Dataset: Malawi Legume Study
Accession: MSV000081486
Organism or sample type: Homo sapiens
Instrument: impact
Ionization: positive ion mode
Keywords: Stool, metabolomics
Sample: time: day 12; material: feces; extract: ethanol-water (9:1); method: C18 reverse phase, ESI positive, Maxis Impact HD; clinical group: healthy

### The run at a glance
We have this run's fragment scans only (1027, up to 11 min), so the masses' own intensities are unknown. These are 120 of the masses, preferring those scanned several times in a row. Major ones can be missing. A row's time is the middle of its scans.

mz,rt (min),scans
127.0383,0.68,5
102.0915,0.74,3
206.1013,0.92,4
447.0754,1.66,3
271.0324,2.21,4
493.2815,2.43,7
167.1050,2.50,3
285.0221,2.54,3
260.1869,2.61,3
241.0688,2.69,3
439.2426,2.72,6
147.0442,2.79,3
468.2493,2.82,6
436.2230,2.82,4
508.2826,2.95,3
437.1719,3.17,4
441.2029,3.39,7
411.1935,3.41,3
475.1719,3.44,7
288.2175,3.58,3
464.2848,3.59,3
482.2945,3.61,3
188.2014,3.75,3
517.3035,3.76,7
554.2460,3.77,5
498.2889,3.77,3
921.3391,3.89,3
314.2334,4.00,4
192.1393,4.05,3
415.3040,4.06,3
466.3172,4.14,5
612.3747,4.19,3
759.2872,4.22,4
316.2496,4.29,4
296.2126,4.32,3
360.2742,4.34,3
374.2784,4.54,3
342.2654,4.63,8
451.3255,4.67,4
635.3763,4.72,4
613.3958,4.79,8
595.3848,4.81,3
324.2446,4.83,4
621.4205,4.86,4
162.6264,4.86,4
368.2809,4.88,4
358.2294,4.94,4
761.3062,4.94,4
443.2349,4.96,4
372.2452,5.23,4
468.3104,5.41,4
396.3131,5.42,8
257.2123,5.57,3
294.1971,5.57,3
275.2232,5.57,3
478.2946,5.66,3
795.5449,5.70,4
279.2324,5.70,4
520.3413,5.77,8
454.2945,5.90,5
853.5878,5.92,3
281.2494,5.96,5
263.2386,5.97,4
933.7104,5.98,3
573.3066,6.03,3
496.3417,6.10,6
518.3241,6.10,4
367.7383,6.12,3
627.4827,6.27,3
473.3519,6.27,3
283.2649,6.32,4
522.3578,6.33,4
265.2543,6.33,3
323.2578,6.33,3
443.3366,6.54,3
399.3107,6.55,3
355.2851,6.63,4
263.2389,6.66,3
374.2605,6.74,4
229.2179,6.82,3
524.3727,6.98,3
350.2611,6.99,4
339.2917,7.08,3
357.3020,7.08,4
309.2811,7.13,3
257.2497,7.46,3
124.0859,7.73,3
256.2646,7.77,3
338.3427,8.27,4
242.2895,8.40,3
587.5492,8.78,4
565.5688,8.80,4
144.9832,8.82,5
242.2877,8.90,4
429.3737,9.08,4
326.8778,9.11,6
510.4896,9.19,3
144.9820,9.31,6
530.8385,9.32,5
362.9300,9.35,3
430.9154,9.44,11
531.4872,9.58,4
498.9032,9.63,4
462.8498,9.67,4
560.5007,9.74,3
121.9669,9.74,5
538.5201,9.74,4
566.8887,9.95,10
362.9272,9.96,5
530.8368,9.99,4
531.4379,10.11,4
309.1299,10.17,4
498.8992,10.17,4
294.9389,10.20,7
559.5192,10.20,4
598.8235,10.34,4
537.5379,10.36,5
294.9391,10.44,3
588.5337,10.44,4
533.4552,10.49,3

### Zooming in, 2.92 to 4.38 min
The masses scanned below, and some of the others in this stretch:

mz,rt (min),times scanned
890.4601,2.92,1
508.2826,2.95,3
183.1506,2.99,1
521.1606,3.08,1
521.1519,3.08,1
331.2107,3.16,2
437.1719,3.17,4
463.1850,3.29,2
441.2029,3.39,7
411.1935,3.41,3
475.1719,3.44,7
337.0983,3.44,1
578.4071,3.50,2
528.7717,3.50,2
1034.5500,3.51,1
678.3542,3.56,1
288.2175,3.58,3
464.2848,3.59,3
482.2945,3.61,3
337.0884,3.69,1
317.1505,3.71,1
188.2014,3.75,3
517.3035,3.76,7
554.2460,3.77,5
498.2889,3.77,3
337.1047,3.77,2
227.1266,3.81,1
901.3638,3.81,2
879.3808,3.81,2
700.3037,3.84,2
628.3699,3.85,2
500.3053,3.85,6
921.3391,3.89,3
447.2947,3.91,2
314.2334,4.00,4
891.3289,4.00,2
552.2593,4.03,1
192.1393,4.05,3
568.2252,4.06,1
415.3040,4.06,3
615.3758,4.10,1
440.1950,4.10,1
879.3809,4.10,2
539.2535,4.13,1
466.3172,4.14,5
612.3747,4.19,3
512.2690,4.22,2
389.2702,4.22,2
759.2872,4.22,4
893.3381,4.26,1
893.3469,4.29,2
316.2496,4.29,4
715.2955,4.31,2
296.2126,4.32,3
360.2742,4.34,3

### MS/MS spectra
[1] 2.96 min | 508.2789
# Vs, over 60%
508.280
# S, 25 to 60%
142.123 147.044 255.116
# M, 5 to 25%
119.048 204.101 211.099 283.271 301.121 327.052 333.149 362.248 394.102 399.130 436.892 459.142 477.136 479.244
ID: Tentative composition C29H38N3O5+. A better scan would help confirm this. (p = 0.85)

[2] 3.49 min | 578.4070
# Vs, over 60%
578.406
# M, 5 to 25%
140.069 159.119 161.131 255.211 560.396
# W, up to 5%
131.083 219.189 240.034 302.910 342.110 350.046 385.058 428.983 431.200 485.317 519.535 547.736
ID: Tentative composition C33H56NO7+. A better scan would help confirm this.

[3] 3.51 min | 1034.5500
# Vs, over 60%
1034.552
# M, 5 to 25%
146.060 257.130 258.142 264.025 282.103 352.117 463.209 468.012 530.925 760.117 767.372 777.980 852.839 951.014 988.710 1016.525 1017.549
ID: Tentative composition C50H84NO21+. A better scan would help confirm this. (p = 0.79)

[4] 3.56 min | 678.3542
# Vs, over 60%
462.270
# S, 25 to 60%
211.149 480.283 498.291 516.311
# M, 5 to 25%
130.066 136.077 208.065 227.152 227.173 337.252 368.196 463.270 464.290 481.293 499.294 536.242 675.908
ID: Tentative composition C32H56NO12S+. (p = 0.59).
Possible structures for C32H55NO12S [M+H]+ (probability):
0.35 CC(CCC(=O)NCCS(=O)(=O)O)C1CCC2C3C(O)CC4CC(OC5OC(CO)C(O)C(O)C5O)CCC4(C)C3CC(O)C12C
0.65 none of these

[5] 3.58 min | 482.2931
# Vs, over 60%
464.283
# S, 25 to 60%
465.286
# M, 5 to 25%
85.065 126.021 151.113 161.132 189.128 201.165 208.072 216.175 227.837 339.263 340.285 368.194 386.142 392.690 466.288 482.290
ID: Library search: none. No formula scored well. Mass differences fit H2O to 464.283.

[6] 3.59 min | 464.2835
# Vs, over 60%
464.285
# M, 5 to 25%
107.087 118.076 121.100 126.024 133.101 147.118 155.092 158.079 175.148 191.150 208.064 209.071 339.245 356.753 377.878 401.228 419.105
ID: Tentative composition C26H42NO4S+. A better scan would help confirm this.

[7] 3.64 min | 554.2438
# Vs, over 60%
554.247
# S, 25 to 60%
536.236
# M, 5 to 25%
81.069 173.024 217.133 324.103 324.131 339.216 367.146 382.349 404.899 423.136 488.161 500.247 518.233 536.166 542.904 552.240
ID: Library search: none. Candidate ion formulas, none certain: C34H37NO4P+, score 0.42; C23H40NO14+, score 0.28; C30H36NO9+, score 0.25. Mass differences fit H2O to 536.236.

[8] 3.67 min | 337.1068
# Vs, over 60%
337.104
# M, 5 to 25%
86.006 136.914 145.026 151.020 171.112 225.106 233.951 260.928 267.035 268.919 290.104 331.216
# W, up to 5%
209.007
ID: Tentative composition C18H18NaO5+. Another ion of the same compound would help confirm this.

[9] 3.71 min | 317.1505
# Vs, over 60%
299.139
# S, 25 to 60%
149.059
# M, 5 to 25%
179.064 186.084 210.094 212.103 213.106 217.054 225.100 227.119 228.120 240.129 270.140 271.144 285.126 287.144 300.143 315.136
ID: C17H21N2O4+; most likely C17H20N2O4 as [M+H]+. No structure assigned. A better scan would help confirm this. (p = 0.73)

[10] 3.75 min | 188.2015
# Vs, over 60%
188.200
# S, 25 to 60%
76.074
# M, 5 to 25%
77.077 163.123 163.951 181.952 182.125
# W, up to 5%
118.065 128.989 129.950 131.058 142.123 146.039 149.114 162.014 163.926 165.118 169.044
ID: Tentative composition C11H26NO+. (p = 0.56).
Possible structures for C11H25NO [M+H]+ (probability):
0.32 CCCCC(CC)COCCCN
0.68 none of these

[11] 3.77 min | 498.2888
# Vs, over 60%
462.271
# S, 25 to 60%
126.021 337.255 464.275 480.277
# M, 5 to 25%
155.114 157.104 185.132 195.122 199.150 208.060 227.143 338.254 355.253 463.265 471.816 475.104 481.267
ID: Fragments: 480.277 C26H42NO5S+, 462.271 C26H40NO4S+, 199.150 C15H19+, 185.132 C14H17+. Tentative composition C26H44NO6S+. (p = 0.85) Likely class: Steroids and steroid derivatives.

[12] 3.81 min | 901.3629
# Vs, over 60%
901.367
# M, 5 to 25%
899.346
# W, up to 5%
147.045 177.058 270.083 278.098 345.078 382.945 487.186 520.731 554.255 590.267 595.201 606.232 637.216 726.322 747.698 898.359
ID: Tentative composition C48H54N4NaO12+. Another ion of the same compound would help confirm this. (p = 0.72)

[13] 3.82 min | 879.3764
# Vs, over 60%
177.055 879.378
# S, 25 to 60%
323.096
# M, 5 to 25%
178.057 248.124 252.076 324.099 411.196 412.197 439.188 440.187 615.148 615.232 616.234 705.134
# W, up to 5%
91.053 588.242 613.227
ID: Tentative composition C48H55N4O12+. A better scan would help confirm this. (p = 0.72)

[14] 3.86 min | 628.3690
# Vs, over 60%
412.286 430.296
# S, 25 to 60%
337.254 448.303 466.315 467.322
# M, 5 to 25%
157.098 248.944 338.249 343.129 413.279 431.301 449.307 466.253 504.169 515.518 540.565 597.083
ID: Tentative composition C32H54NO11+. (p = 0.66).
Possible structures for C32H53NO11 [M+H]+ (probability):
0.12 CC(CCC(=O)NCC(=O)O)C1CCC2C3C(O)CC4CC(OC5OC(CO)C(O)C(O)C5O)CCC4(C)C3CC(O)C12C (in silico)
0.88 none of these

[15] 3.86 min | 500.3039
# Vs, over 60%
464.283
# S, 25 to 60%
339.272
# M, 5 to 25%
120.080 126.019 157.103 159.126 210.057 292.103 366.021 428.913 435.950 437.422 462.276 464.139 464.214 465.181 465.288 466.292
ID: Fragments: 464.283 C26H42NO4S+, 157.103 C12H13+, 126.019 C5H4NO3+, 120.080 C8H10N+. Tentative composition C26H46NO6S+. (p = 0.66). Likely class: Steroids and steroid derivatives.
Possible structures for C26H45NO6S [M+H]+ (probability):
0.18 Taurodeoxycholic acid, CC(CCC(=O)NCCS(=O)(=O)O)C1CCC2C3CCC4CC(O)CCC4(C)C3CC(O)C12C
0.05 Taurochenodeoxycholic acid, CC(CCC(=O)NCCS(=O)(=O)O)C1CCC2C3C(O)CC4CC(O)CCC4(C)C3CCC12C
0.77 none of these

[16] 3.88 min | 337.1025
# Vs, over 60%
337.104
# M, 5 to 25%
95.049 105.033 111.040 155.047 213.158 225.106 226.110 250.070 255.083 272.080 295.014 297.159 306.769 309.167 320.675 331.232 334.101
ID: Tentative composition C18H18NaO5+. Another ion of the same compound would help confirm this.

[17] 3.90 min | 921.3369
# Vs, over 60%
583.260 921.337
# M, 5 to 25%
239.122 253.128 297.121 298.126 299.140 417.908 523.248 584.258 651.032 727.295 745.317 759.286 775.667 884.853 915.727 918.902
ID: Tentative composition C42H58NaO21+. A better scan would help confirm this. (p = 0.74)

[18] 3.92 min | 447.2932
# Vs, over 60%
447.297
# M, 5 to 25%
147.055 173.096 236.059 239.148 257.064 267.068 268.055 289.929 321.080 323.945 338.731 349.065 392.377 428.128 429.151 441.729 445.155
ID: Tentative composition C21H44NaO8+. Another ion of the same compound would help confirm this.

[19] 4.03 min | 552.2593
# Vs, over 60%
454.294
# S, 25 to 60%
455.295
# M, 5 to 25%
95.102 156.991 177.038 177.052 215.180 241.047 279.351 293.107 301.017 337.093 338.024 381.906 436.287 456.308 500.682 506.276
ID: Tentative composition C26H43NNaO8S+. Another ion of the same compound would help confirm this. (p = 0.75)

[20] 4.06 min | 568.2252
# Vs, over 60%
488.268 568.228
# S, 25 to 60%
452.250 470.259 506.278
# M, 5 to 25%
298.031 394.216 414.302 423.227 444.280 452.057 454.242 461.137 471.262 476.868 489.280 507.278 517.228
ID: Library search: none. Candidate ion formulas, none certain: C27H40NO8P2+, score 0.21. Mass differences fit SO3 to 488.268.

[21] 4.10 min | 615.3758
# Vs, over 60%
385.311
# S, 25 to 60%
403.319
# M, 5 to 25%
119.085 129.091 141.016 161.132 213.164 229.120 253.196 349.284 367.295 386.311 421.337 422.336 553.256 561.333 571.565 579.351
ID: Peaks explained: 403.319 C26H43O3+, 385.311 C26H41O2+, 253.196 C19H25+, 161.132 C12H17+. Tentative composition C32H55O11+. (p = 0.59)

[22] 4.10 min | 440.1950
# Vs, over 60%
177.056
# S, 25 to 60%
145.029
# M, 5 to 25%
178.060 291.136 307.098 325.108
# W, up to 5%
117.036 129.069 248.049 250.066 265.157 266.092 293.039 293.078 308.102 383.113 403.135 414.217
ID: Tentative composition C21H30NO9+. A better scan would help confirm this. (p = 0.78)

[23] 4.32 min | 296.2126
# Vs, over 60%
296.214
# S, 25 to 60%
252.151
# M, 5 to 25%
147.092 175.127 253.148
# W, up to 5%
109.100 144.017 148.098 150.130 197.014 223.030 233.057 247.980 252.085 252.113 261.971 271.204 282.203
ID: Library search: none. Candidate ion formulas, none certain: C19H26N3+, score 0.14. Small ions: 150.130 C10H16N+.

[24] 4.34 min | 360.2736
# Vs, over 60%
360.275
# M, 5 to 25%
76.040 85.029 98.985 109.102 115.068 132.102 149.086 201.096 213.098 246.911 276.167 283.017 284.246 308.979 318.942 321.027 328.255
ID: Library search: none. No formula scored well. Small ions: 85.029 C4H5O2+, 76.040 C2H6NO2+.

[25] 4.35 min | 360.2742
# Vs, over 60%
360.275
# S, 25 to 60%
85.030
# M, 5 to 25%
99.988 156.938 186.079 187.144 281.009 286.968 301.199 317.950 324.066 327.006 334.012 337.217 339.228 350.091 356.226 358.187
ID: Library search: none. No formula scored well. Mass differences fit C3H9N to 301.199. Small ions: 85.030 C4H5O2+.

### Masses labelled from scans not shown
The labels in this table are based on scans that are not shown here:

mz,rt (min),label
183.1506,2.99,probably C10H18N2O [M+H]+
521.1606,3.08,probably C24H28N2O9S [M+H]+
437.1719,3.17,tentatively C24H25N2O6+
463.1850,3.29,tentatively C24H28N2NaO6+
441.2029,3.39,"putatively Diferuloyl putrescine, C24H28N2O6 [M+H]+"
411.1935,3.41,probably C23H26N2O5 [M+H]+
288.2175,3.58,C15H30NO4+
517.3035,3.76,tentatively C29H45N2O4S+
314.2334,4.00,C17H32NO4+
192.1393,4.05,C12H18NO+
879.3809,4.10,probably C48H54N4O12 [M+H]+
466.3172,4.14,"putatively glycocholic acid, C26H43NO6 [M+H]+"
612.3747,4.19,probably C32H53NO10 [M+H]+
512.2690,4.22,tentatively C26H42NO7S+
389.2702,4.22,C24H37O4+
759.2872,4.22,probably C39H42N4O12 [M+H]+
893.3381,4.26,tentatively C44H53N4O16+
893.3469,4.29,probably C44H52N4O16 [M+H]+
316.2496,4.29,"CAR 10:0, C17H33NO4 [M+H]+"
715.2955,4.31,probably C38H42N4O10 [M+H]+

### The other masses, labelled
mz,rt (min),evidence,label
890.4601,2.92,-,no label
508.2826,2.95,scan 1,tentatively C29H38N3O5+
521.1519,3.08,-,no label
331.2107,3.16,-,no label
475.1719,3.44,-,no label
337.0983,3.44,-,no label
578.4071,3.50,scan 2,tentatively C33H56NO7+
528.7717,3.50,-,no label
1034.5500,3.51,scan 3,tentatively C50H84NO21+
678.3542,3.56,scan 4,tentatively C32H56NO12S+
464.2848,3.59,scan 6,tentatively C26H42NO4S+
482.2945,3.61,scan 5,no label
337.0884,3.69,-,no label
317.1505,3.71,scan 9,probably C17H20N2O4 [M+H]+
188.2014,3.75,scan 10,tentatively C11H26NO+
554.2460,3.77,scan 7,no label
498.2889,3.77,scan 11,tentatively C26H44NO6S+
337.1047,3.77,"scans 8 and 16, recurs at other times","tentatively C18H18NaO5+ (perhaps background, or a peak's tail)"
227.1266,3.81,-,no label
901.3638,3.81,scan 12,tentatively C48H54N4NaO12+
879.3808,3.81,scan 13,tentatively C48H55N4O12+
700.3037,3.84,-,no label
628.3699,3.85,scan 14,tentatively C32H54NO11+
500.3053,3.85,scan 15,tentatively C26H46NO6S+
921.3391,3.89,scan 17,tentatively C42H58NaO21+
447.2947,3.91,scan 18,tentatively C21H44NaO8+
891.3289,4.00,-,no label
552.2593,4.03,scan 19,tentatively C26H43NNaO8S+
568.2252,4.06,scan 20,no label
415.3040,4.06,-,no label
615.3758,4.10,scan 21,tentatively C32H55O11+
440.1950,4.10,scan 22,tentatively C21H30NO9+
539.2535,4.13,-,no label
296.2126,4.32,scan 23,no label
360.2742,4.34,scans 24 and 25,no label